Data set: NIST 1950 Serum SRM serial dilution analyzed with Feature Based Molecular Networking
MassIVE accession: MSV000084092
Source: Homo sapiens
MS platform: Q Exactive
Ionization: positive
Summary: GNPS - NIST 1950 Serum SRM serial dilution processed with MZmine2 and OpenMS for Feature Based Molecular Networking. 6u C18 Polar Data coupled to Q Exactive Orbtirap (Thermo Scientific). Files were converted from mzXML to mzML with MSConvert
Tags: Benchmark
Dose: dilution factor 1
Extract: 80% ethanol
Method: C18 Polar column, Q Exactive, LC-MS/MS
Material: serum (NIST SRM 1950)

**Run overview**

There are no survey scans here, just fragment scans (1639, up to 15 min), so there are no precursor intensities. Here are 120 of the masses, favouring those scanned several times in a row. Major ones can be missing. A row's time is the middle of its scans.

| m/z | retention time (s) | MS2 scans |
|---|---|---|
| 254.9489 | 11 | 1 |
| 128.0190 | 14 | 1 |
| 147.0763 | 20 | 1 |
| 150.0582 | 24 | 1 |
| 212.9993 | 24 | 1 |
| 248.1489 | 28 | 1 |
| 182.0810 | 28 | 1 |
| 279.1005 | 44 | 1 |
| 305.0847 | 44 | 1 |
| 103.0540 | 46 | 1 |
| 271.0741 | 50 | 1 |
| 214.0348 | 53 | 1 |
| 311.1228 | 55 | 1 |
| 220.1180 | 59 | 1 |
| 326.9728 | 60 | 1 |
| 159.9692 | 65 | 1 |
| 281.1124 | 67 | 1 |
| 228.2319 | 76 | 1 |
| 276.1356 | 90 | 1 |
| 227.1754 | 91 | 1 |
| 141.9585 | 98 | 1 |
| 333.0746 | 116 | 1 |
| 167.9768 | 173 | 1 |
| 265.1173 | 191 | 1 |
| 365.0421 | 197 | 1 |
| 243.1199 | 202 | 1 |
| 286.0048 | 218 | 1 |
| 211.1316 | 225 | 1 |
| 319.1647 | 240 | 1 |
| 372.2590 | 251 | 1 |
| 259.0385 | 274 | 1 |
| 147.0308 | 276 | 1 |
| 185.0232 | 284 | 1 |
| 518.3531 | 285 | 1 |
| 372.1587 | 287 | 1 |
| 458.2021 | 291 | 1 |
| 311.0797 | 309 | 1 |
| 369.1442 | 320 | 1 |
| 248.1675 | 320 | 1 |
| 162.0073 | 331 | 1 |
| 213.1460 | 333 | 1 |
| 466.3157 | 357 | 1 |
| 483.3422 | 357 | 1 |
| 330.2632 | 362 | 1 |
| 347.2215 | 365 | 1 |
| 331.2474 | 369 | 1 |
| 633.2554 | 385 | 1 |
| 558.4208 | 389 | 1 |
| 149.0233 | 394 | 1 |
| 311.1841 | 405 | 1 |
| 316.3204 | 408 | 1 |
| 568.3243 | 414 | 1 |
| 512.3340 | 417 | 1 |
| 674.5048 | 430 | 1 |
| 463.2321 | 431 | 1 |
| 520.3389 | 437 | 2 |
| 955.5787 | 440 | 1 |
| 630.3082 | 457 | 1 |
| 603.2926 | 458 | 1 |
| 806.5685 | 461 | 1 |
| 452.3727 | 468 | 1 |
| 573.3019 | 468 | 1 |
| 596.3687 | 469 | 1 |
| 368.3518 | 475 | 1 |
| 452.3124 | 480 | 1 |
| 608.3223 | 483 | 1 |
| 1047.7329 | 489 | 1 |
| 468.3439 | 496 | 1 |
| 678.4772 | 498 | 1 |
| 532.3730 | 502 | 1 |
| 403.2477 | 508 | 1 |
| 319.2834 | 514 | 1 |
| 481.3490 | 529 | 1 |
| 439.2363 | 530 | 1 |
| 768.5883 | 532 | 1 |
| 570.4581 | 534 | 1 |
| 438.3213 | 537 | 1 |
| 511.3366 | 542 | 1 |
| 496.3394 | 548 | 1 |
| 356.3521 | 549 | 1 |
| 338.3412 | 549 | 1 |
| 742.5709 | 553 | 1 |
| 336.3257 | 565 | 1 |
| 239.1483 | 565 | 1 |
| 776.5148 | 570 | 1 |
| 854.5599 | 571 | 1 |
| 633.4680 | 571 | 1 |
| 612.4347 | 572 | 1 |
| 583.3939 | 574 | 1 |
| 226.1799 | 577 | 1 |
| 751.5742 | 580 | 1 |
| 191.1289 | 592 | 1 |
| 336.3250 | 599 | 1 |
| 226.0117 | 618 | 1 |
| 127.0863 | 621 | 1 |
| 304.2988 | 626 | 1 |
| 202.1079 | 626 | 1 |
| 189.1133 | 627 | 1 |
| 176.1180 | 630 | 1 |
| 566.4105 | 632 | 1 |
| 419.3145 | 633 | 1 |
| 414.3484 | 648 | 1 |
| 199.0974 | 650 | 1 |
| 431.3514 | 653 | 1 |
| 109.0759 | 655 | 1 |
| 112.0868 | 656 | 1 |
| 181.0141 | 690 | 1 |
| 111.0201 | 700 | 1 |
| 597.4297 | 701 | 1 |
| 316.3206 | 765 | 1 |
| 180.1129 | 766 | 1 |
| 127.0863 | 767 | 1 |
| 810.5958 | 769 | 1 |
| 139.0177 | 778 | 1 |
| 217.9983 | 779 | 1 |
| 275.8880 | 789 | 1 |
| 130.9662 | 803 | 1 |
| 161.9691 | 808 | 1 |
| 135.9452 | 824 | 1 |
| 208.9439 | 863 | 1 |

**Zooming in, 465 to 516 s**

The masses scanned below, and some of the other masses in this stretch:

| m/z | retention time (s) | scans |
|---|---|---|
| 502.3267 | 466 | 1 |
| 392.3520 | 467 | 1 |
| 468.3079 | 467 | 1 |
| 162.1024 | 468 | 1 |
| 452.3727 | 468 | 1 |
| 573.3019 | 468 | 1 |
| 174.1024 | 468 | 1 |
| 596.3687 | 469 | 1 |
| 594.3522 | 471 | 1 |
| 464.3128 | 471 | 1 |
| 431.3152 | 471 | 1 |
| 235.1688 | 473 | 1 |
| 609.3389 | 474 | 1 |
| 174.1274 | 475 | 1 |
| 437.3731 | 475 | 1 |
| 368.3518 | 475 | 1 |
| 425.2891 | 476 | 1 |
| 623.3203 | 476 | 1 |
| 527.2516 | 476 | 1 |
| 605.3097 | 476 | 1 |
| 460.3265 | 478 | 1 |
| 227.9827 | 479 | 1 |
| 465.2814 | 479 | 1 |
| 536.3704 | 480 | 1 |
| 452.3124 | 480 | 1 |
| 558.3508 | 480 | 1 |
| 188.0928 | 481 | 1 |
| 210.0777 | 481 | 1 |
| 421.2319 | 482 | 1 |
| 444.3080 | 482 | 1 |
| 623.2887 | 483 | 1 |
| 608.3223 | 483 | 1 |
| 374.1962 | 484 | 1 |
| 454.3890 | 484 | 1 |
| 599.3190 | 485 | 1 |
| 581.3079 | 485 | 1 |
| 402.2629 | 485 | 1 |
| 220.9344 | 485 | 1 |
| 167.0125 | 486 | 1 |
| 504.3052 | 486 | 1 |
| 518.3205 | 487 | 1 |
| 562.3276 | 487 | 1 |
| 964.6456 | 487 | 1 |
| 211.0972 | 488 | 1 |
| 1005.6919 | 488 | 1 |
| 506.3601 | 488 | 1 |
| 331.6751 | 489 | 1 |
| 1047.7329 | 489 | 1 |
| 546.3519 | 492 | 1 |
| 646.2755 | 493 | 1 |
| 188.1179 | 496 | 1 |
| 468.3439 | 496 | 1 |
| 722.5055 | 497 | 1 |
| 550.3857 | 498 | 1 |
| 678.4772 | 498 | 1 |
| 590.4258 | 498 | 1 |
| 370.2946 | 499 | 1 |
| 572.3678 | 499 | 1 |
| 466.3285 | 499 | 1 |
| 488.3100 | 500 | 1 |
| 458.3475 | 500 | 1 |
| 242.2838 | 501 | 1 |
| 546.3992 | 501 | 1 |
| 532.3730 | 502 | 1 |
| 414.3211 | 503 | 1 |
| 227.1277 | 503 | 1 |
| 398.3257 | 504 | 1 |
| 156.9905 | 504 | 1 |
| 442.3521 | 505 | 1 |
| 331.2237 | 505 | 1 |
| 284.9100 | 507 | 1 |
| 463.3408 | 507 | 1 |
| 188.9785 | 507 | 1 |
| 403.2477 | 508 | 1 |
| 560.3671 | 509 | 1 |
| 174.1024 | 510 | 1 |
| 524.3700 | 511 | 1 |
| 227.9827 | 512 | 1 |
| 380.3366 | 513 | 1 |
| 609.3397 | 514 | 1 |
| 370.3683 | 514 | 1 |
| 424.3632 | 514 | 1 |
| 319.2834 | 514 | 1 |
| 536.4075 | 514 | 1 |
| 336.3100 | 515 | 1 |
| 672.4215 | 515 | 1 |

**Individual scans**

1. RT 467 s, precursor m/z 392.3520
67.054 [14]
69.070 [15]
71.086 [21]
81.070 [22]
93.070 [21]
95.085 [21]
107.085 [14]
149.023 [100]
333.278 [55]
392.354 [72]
The ion is C25H46NO2+.
Annotated peaks: 392.354: C25H46NO2+ (precursor) | 333.278: C22H37O2+ (C3H9N lost) | 107.085: C8H11+ | 95.085: C7H11+ | 93.070: C7H9+ | 81.070: C6H9+ | 71.086: C5H11+ | 69.070: C5H9+ | 67.054: C5H7+

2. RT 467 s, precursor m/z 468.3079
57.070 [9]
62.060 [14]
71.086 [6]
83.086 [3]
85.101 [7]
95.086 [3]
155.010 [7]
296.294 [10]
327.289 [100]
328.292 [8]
Lipid: LPE 17:0 (C22H46NO7P, [M+H]+). The spectrum gives chain length, not branching or attachment site.
Annotated peaks: 327.289: C20H39O3+ | 296.294: C19H38NO+ | 155.010: C3H8O5P+ | 85.101: C6H13+ | 71.086: C5H11+ | 62.060: C2H8NO+ | 57.070: C4H9+

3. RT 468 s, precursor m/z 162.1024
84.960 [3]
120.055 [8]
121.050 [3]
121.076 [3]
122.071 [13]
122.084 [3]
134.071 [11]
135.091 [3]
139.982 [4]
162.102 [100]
Likely formula C9H11N3 ([M+H]+, ion C9H12N3+).
Annotated peaks: 162.102: C9H12N3+ (precursor) | 135.091: C8H11N2+ (HCN lost) | 134.071: C7H8N3+ (C2H4 lost) | 122.084: C7H10N2+• | 122.071: C6H8N3+ (C3H4 lost) | 121.076: C7H9N2+ (C2H3N lost) | 120.055: C6H6N3+ (C3H6 lost)

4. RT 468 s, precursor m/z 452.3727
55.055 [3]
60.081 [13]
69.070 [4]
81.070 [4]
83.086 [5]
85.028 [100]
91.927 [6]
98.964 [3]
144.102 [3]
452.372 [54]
The ion is C27H50NO4+. Likely class: Fatty Acyls.
Annotated peaks: 452.372: C27H50NO4+ (precursor) | 85.028: C4H5O2+ | 83.086: C6H11+ | 81.070: C6H9+ | 60.081: C3H10N+

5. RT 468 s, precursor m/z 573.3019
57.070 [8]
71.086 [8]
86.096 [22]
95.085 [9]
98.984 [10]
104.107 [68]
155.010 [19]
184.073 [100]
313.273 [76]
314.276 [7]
Low-mass fragments fit 104.107 C5H14NO+, 95.085 C7H11+, 86.096 C5H12N+, 71.086 C5H11+, 57.070 C4H9+. Possible markers: 104.107 (choline).

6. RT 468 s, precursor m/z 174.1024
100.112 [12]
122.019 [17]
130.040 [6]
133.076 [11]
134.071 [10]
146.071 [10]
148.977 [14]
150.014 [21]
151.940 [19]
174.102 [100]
Best ion formula, uncertain: C10H12N3+. The call may need more than this one scan.

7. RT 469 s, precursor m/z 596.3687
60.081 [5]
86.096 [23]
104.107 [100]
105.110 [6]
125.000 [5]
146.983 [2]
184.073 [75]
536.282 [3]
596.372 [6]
Tentatively the lipid LPC 24:6 (C32H54NO7P, [M+H]+).
Annotated peaks: 596.372: C32H55NO7P+ (precursor) | 184.073: C5H15NO4P+ | 125.000: C2H6O4P+ | 104.107: C5H14NO+ | 86.096: C5H12N+ | 60.081: C3H10N+

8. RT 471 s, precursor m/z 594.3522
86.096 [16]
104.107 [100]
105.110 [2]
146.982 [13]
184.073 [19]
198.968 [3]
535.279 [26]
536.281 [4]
Tentatively the lipid LPC 22:4 (C30H54NO7P, [M+Na]+).
Annotated peaks: 535.279: C27H45NaO7P+ (C3H9N lost) | 146.982: C2H5NaO4P+ | 104.107: C5H14NO+ | 86.096: C5H12N+

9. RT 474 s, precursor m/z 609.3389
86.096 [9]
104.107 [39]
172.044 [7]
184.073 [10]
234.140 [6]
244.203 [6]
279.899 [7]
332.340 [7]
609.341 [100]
Low-mass fragments fit 104.107 C5H14NO+, 86.096 C5H12N+. Possible markers: 104.107 (choline).

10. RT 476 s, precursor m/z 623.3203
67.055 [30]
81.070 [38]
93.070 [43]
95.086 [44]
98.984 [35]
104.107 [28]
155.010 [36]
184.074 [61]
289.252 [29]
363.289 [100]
Low-mass fragments fit 104.107 C5H14NO+, 95.086 C7H11+, 93.070 C7H9+, 81.070 C6H9+, 67.055 C5H7+. Possible markers: 104.107 (choline).

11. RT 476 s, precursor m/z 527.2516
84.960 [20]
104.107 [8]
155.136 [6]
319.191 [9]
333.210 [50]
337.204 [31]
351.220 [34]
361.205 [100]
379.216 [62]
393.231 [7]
Mass differences fit C6H8O6 to 351.220. Low-mass fragments fit 104.107 C5H14NO+.

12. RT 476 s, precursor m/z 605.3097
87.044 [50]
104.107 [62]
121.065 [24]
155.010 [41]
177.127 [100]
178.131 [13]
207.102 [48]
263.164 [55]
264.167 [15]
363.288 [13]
Best ion formula, uncertain: C29H50O11P+. Another ion of the same compound would help confirm this.
Annotated peaks: 363.288: C23H39O3+ | 263.164: C16H23O3+ | 207.102: C12H15O3+ | 177.127: C12H17O+ | 155.010: C3H8O5P+ | 121.065: C8H9O+ | 87.044: C4H7O2+

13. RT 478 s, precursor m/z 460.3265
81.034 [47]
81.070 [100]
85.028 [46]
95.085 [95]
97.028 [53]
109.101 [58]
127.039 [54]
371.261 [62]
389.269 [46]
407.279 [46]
Tentatively the lipid FA 18:2 ester of glucose (C24H42O7, [M+NH4]+).
Annotated peaks: 407.279: C24H39O5+ (2 H2O + NH3 lost) | 389.269: C24H37O4+ | 127.039: C6H7O3+ | 109.101: C8H13+ | 97.028: C5H5O2+ | 95.085: C7H11+ | 85.028: C4H5O2+ | 81.070: C6H9+ | 81.034: C5H5O+

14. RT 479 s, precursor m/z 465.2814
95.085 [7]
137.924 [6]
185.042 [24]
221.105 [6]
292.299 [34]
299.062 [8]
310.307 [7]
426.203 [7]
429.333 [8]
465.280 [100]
Comes out with scan 13, and together they fit one molecule, C24H42O7, as [M+NH4]+ there and [M+Na]+ here. So this ion is probably C24H42NaO7+.

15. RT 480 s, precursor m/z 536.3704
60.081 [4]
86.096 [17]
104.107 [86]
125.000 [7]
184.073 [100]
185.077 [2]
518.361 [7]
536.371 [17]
Fragments are those of a lysophosphatidylcholine. Mass fits LPC 19:1, C27H54NO7P, as [M+H]+.
Annotated peaks: 536.371: C27H55NO7P+ (precursor) | 518.361: C27H53NO6P+ (H2O lost) | 184.073: C5H15NO4P+ | 125.000: C2H6O4P+ | 104.107: C5H14NO+ | 86.096: C5H12N+ | 60.081: C3H10N+

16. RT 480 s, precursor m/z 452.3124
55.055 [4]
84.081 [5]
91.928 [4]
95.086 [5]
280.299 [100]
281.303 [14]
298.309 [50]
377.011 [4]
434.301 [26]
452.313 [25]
Mass differences fit H2O to 434.301. Candidate ion formulas, none certain: C22H47NO6P+ 0.79; C24H42N3O5+ 0.16. Top candidate: [M+H]+ of C22H46NO6P. If C22H47NO6P+: assigned ions: 434.301 C22H45NO5P+, 298.309 C19H40NO+, 280.299 C19H38N+, 95.086 C7H11+, 84.081 C5H10N+, 55.055 C4H7+. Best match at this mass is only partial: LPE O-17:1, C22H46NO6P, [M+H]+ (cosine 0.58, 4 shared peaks). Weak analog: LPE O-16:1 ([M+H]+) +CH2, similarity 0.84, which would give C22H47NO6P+.

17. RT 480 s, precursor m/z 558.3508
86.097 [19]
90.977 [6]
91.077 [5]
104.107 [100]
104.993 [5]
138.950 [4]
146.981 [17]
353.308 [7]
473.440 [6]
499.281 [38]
Elutes with scan 15, and the two masses fit one molecule, C27H54NO7P, as [M+H]+ there and [M+Na]+ here. Tentatively the lipid LPC 19:1 (C27H54NO7P, [M+Na]+).
Annotated peaks: 499.281: C24H45NaO7P+ (C3H9N lost) | 146.981: C2H5NaO4P+ | 104.107: C5H14NO+ | 86.097: C5H12N+

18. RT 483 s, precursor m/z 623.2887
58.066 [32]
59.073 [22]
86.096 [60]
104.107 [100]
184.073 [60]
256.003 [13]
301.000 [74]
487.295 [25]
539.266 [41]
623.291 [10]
Low-mass fragments fit 104.107 C5H14NO+, 86.096 C5H12N+, 58.066 C3H8N+. Possible markers: 104.107 (choline).

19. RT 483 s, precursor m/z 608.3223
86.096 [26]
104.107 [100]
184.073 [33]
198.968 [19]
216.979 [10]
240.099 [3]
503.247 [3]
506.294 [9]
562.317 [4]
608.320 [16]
Low-mass fragments fit 104.107 C5H14NO+, 86.096 C5H12N+. Possible markers: 104.107 (choline). Candidate ion formulas, none certain: C30H51NNaO8S+ 0.30.

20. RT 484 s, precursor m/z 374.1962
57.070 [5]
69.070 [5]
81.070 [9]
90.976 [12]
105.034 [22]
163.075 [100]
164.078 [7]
Likely formula C21H24O5 ([M+NH4]+, ion C21H28NO5+). Likely class: Benzene and substituted derivatives.
Candidates for C21H24O5 [M+NH4]+, with the chance of each: CC(COC(C)C(C)OC(=O)c1ccccc1)OC(=O)c1ccccc1 (in silico): 16% | other: 84%
Annotated peaks: 163.075: C10H11O2+ | 105.034: C7H5O+ | 81.070: C6H9+ | 69.070: C5H9+ | 57.070: C4H9+

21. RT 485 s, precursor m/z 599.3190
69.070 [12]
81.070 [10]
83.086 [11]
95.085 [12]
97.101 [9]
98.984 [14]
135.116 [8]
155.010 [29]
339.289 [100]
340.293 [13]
Lipid LPI 18:1 (C27H51O12P, [M+H]+); chains and positions are not fixed.
Annotated peaks: 339.289: C21H39O3+ | 155.010: C3H8O5P+ | 135.116: C10H15+ | 98.984: H4O4P+ | 97.101: C7H13+ | 95.085: C7H11+ | 83.086: C6H11+ | 81.070: C6H9+ | 69.070: C5H9+

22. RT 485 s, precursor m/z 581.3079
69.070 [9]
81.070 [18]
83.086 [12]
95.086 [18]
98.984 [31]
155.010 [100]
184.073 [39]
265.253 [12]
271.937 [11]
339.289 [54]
Comes out with scan 21, and together they fit one molecule, C27H51O12P, as [M+H]+ there and [M+H-H2O]+ here. From this scan alone: Low-mass fragments fit 95.086 C7H11+, 83.086 C6H11+, 81.070 C6H9+, 69.070 C5H9+.

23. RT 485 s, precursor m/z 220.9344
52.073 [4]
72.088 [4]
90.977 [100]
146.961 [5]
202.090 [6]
Likely inorganic or metal-containing ion.

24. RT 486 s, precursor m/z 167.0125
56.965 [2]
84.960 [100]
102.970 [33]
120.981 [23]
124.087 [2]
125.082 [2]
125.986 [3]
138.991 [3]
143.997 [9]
Likely inorganic or metal-containing ion.

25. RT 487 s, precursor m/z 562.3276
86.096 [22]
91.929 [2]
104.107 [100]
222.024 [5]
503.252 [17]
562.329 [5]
Tentatively the lipid LPC 18:0 (C26H54NO7P, [M+K]+).
Annotated peaks: 562.329: C26H54KNO7P+ (precursor) | 503.252: C23H45KO7P+ (C3H9N lost) | 104.107: C5H14NO+ | 86.096: C5H12N+

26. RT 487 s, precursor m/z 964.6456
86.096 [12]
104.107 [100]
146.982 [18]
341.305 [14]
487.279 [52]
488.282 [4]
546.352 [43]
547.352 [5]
Low-mass fragments fit 104.107 C5H14NO+, 86.096 C5H12N+. Possible markers: 104.107 (choline).

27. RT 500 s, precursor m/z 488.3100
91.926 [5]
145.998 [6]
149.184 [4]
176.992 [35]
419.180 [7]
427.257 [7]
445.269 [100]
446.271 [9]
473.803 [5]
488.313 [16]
Probably LPE O-18:1, C23H48NO6P, as [M+Na]+.
Annotated peaks: 488.313: C23H48NNaO6P+ (precursor) | 445.269: C21H43NaO6P+ (C2H5N lost) | 427.257: C21H41NaO5P+ (C2H7NO lost) | 176.992: C3H7NaO5P+ | 145.998: C2H6NNaO3P+

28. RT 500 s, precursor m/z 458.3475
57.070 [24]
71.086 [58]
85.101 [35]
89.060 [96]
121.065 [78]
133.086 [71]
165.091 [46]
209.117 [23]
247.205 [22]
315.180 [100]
Likely formula C25H44O6 ([M+NH4]+, ion C25H48NO6+). Likely class: Benzene and substituted derivatives.
Candidates for C25H44O6 [M+NH4]+, with the chance of each: CCCCCCC(C)(C)c1ccc(OCCOCCOCCOCCOCCO)cc1: 28% | CCCCCCCCCc1ccc(OCCOCCOCCOCCOCCO)cc1: 14% | other: 58%
Annotated peaks: 315.180: C16H27O6+ | 247.205: C17H27O+ | 209.117: C12H17O3+ | 165.091: C10H13O2+ | 121.065: C8H9O+ | 85.101: C6H13+ | 71.086: C5H11+ | 57.070: C4H9+

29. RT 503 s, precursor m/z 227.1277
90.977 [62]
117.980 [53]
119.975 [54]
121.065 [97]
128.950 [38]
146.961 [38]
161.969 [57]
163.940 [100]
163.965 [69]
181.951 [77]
Best ion formula, uncertain: C12H19O4+. The call may need more than this one scan. Some main peaks are unassigned, so the spectrum may be mixed.

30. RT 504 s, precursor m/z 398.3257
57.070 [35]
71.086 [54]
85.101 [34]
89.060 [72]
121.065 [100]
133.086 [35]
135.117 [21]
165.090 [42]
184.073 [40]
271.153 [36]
Low-mass fragments fit 135.117 C10H15+, 133.086 C6H13O3+, 121.065 C8H9O+, 89.060 C4H9O2+, 85.101 C6H13+, 71.086 C5H11+, 57.070 C4H9+. Possible markers: 133.086 (polyethylene glycol unit), 89.060 (polyethylene glycol unit).

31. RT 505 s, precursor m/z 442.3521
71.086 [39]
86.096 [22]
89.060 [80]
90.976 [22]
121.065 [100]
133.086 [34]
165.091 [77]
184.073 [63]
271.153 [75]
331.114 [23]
Candidate ion formulas, none certain: C25H48NO5+ 0.78. If C25H48NO5+: assigned product ions: 271.153 C14H23O5+, 165.091 C10H13O2+, 121.065 C8H9O+, 86.096 C5H12N+, 71.086 C5H11+.

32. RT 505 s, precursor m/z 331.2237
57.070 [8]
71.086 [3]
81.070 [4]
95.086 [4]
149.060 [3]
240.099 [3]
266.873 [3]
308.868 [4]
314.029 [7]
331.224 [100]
Low-mass fragments fit 95.086 C7H11+, 81.070 C6H9+, 71.086 C5H11+, 57.070 C4H9+.

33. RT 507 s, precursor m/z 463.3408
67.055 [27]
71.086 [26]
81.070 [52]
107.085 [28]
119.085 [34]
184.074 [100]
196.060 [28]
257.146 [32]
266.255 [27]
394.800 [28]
Low-mass fragments fit 119.085 C9H11+, 107.085 C8H11+, 81.070 C6H9+, 71.086 C5H11+, 67.055 C5H7+.

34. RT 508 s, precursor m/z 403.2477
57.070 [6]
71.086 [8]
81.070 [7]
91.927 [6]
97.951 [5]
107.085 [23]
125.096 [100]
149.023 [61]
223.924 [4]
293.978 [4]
Likely formula C24H34O5 ([M+H]+, ion C24H35O5+). Likely class: Benzene and substituted derivatives.
Annotated peaks: 149.023: C8H5O3+ | 125.096: C8H13O+ | 107.085: C8H11+ | 81.070: C6H9+ | 71.086: C5H11+ | 57.070: C4H9+

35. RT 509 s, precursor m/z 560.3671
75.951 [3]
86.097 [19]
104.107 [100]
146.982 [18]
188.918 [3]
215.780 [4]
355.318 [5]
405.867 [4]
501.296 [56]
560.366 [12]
Probably LPC 19:0, C27H56NO7P, as [M+Na]+.
Annotated peaks: 560.366: C27H56NNaO7P+ (precursor) | 501.296: C24H47NaO7P+ (C3H9N lost) | 146.982: C2H5NaO4P+ | 104.107: C5H14NO+ | 86.097: C5H12N+

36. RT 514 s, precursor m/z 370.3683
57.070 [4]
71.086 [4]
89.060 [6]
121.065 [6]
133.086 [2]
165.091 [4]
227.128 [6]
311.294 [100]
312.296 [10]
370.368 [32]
Likely Choline stearate, CCCCCCCCCCCCCCCCCC(=O)OCC[N+](C)(C)C or a close isomer (C23H48NO2, [M]+). Likely class: Organonitrogen compounds.
Annotated peaks: 370.368: C23H48NO2+ (precursor) | 311.294: C20H39O2+ (C3H9N lost)

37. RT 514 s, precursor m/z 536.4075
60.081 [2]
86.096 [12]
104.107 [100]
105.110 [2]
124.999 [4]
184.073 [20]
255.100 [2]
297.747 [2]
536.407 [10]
Probably LPC O-20:1, C28H58NO6P, as [M+H]+.
Annotated peaks: 536.407: C28H59NO6P+ (precursor) | 184.073: C5H15NO4P+ | 104.107: C5H14NO+ | 86.096: C5H12N+

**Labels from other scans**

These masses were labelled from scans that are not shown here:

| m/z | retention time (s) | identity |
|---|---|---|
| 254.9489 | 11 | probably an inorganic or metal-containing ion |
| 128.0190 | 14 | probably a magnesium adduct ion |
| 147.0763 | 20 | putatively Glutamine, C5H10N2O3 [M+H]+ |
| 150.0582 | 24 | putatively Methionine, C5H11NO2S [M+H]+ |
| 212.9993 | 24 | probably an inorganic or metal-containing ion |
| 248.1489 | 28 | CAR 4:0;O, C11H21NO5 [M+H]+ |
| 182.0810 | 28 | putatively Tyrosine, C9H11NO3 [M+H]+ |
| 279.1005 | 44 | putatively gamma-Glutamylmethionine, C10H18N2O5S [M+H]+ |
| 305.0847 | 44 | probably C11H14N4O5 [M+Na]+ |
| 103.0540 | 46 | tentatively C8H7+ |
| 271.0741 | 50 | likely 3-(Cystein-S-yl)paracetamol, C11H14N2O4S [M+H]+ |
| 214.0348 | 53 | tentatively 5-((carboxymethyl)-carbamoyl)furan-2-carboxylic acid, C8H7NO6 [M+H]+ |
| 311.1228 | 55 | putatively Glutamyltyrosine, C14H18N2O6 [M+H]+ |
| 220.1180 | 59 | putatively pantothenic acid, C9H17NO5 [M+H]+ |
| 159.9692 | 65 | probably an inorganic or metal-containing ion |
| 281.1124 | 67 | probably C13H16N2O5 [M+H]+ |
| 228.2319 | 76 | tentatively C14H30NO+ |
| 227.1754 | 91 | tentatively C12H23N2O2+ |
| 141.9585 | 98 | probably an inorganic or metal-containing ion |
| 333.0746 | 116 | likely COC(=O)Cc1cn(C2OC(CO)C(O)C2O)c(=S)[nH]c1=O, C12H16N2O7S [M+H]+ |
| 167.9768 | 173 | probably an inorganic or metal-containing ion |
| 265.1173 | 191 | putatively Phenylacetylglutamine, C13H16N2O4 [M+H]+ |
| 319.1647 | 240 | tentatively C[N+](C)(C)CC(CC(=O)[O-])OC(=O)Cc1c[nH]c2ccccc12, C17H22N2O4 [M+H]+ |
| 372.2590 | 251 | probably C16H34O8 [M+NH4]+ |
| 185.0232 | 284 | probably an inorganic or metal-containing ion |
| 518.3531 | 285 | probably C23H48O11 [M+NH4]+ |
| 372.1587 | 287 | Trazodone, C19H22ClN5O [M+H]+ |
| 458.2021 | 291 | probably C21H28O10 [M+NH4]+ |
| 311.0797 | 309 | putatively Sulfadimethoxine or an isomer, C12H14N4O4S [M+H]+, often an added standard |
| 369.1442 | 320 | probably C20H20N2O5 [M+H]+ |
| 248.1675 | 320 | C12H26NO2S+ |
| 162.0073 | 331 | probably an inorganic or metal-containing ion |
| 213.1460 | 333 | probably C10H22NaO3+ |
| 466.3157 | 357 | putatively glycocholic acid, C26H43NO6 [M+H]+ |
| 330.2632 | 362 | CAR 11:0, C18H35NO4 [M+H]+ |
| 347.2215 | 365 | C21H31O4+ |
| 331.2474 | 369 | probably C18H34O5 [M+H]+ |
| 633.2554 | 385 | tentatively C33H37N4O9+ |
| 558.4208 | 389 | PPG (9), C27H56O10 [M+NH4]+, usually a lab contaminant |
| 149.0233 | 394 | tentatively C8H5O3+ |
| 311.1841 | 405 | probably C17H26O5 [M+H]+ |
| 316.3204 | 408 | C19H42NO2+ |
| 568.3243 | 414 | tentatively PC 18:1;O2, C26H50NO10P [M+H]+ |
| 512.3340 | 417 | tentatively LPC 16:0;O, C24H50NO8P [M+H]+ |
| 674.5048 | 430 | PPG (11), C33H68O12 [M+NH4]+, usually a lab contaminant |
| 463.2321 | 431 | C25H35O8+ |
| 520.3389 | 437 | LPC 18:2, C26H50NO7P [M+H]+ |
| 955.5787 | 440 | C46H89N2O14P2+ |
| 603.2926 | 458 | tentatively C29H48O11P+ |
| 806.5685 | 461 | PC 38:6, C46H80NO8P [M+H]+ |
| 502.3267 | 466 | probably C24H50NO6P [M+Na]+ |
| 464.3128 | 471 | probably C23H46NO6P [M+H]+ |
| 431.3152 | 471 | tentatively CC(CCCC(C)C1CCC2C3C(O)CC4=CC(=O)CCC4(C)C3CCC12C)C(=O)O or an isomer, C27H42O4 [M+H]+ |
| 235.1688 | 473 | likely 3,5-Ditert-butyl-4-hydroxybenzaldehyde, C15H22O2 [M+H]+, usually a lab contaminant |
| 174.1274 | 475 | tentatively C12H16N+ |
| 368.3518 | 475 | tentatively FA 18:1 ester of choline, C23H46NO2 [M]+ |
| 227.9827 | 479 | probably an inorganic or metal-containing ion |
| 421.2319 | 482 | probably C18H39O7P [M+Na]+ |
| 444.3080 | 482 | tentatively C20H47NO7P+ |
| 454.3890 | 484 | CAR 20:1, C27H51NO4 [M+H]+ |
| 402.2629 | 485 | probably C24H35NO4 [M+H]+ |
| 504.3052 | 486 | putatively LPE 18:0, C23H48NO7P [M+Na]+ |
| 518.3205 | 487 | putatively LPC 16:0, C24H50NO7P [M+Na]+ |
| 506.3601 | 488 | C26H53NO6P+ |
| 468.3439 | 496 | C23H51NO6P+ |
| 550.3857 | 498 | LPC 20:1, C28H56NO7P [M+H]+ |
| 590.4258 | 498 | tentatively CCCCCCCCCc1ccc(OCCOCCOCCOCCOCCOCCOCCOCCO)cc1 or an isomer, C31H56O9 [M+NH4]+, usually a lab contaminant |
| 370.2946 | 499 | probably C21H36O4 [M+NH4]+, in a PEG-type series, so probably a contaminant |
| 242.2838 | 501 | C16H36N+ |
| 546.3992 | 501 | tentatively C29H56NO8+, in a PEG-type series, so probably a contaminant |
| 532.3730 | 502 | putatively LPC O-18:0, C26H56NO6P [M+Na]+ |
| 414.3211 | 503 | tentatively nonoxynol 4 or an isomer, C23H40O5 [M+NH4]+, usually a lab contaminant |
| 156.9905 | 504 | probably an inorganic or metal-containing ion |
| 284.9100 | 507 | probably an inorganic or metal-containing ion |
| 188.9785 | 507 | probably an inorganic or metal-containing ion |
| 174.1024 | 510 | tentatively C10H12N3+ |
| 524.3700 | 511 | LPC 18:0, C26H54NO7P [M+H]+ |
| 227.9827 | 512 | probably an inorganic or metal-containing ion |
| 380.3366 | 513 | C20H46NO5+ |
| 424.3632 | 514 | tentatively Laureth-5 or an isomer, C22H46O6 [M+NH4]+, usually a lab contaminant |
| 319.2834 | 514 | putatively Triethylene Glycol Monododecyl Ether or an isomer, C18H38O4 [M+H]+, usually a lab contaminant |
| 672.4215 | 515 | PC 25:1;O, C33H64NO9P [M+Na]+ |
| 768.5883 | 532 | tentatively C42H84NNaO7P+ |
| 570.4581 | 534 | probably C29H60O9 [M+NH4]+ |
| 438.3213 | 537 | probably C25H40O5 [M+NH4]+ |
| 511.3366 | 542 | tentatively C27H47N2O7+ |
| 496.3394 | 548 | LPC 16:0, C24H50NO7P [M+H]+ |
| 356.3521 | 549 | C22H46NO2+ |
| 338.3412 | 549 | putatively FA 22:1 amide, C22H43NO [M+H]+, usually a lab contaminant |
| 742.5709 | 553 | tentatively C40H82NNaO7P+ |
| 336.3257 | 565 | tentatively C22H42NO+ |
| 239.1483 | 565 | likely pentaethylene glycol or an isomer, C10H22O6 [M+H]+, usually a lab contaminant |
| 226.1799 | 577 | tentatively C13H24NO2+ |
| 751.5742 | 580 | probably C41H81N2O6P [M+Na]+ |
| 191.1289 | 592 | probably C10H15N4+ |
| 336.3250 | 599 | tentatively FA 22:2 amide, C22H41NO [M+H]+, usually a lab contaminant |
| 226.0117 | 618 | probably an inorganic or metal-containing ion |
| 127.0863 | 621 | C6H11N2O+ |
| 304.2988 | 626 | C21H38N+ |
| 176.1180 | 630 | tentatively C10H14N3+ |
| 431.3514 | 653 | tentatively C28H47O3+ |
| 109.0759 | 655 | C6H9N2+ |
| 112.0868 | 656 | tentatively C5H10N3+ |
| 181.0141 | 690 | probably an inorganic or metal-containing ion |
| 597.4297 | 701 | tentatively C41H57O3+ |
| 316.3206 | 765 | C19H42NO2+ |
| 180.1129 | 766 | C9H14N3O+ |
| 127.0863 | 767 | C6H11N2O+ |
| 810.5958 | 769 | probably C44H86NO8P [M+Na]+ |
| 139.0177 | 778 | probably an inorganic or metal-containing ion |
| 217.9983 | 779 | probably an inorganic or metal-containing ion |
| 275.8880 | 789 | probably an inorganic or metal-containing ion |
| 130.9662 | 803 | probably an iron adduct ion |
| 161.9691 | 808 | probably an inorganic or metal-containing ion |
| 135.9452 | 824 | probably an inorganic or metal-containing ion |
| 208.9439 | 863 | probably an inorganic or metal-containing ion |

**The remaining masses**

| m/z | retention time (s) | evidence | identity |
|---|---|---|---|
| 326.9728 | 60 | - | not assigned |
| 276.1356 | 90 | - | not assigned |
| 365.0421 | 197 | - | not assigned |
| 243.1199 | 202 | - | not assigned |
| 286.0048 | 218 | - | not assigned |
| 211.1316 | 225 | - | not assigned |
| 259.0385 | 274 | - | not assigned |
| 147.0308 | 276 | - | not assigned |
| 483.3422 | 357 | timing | probably [M+NH4]+ of the molecule that gives 466.3157 (putatively glycocholic acid) |
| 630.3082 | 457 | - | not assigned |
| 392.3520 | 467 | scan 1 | C25H46NO2+ |
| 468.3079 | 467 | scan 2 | LPE 17:0, C22H46NO7P [M+H]+ |
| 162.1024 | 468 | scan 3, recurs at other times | probably C9H11N3 [M+H]+ (perhaps background, or a peak's tail) |
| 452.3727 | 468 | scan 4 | C27H50NO4+ |
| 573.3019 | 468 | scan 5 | not assigned |
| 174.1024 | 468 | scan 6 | tentatively C10H12N3+ |
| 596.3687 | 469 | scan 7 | tentatively LPC 24:6, C32H54NO7P [M+H]+ |
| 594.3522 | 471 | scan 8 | tentatively LPC 22:4, C30H54NO7P [M+Na]+ |
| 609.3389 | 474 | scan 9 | not assigned |
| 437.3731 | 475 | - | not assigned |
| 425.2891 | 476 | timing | probably [M+H-H2O]+ of the molecule that gives 460.3265 (tentatively FA 18:2 ester of glucose) |
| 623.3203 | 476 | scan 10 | not assigned |
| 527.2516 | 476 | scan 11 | not assigned |
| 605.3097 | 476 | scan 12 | tentatively C29H50O11P+ |
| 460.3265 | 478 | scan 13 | tentatively FA 18:2 ester of glucose, C24H42O7 [M+NH4]+ |
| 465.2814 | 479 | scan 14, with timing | probably [M+Na]+ of the molecule that gives 460.3265 (tentatively FA 18:2 ester of glucose) |
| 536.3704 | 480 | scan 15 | LPC 19:1, C27H54NO7P [M+H]+ |
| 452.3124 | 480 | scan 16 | not assigned |
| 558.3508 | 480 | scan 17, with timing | probably [M+Na]+ of the molecule that gives 536.3704 (LPC 19:1) |
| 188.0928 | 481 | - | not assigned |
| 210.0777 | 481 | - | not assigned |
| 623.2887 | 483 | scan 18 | not assigned |
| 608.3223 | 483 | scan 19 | not assigned |
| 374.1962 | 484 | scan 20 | probably C21H24O5 [M+NH4]+ |
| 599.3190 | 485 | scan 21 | LPI 18:1, C27H51O12P [M+H]+ |
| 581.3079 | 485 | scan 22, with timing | probably [M+H-H2O]+ of the molecule that gives 599.3190 (LPI 18:1) |
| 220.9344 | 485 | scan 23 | probably an inorganic or metal-containing ion |
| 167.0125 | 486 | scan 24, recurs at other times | probably an inorganic or metal-containing ion (perhaps background, or a peak's tail) |
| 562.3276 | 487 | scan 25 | tentatively LPC 18:0, C26H54NO7P [M+K]+ |
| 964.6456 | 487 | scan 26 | not assigned |
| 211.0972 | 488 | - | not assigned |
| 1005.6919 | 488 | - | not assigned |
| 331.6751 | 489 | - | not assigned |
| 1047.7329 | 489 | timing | probably [2M+H]+ of the molecule that gives 562.3276 (tentatively LPC 18:0) |
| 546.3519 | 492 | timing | probably [M+Na]+ of the molecule that gives 562.3276 (tentatively LPC 18:0) |
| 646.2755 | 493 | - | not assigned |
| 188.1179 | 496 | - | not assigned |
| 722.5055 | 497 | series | probably a PEG-type polymer or detergent, in a series 44.026 Da apart in neutral mass |
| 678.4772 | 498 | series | probably a PEG-type polymer or detergent, in a series 44.026 Da apart in neutral mass |
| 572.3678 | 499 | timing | probably [M+Na]+ of the molecule that gives 550.3857 (LPC 20:1) |
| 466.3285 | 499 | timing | probably [M+H]+ of the molecule that gives 488.3100 (likely LPE O-18:1) |
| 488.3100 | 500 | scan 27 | likely LPE O-18:1, C23H48NO6P [M+Na]+ |
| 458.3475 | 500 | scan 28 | probably C25H44O6 [M+NH4]+, in a PEG-type series, so probably a contaminant |
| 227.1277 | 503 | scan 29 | tentatively C12H19O4+ (the spectrum may be mixed) |
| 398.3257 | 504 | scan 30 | not assigned |
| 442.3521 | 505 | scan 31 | not assigned |
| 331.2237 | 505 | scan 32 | not assigned |
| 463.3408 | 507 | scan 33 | not assigned |
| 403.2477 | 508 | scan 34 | probably C24H34O5 [M+H]+ |
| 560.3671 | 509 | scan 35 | likely LPC 19:0, C27H56NO7P [M+Na]+ |
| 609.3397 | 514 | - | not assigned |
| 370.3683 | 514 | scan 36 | likely Choline stearate or an isomer, C23H48NO2 [M]+ |
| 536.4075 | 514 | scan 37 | likely LPC O-20:1, C28H58NO6P [M+H]+ |
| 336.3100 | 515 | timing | probably [M+NH4]+ of the molecule that gives 319.2834 (putatively Triethylene Glycol Monododecyl Ether or an isomer), usually a lab contaminant |
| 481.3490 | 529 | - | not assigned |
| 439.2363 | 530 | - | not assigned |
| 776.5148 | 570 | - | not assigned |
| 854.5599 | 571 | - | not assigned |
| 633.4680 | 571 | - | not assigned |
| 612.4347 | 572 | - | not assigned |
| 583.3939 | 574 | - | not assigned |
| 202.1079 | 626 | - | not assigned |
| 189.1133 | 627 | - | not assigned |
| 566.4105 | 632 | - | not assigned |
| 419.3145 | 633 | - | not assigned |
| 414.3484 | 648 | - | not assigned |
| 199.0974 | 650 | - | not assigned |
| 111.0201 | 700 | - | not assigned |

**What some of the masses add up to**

- At 357 s, 2 masses probably come from one molecule, putatively glycocholic acid (C26H43NO6): 466.3157 [M+H]+ and 483.3422 [M+NH4]+.
- At 478 s, 3 masses probably come from one molecule, tentatively FA 18:2 ester of glucose (C24H42O7): 460.3265 [M+NH4]+, 465.2814 [M+Na]+ and 425.2891 [M+H-H2O]+.
- At 480 s, 2 masses probably come from one molecule, LPC 19:1 (C27H54NO7P): 536.3704 [M+H]+ and 558.3508 [M+Na]+.
- At 485 s, 2 masses probably come from one molecule, LPI 18:1 (C27H51O12P): 599.3190 [M+H]+ and 581.3079 [M+H-H2O]+.
- At 487 s, 3 masses probably come from one molecule, tentatively LPC 18:0 (C26H54NO7P): 562.3276 [M+K]+, 546.3519 [M+Na]+ and 1047.7329 [2M+H]+.
- At 498 s, 2 masses probably come from one molecule, LPC 20:1 (C28H56NO7P): 550.3857 [M+H]+ and 572.3678 [M+Na]+.
- At 500 s, 2 masses probably come from one molecule, likely LPE O-18:1 (C23H48NO6P): 488.3100 [M+Na]+ and 466.3285 [M+H]+.
- At 514 s, 2 masses probably come from one molecule, putatively Triethylene Glycol Monododecyl Ether or an isomer (C18H38O4), usually a lab contaminant: 319.2834 [M+H]+ and 336.3100 [M+NH4]+.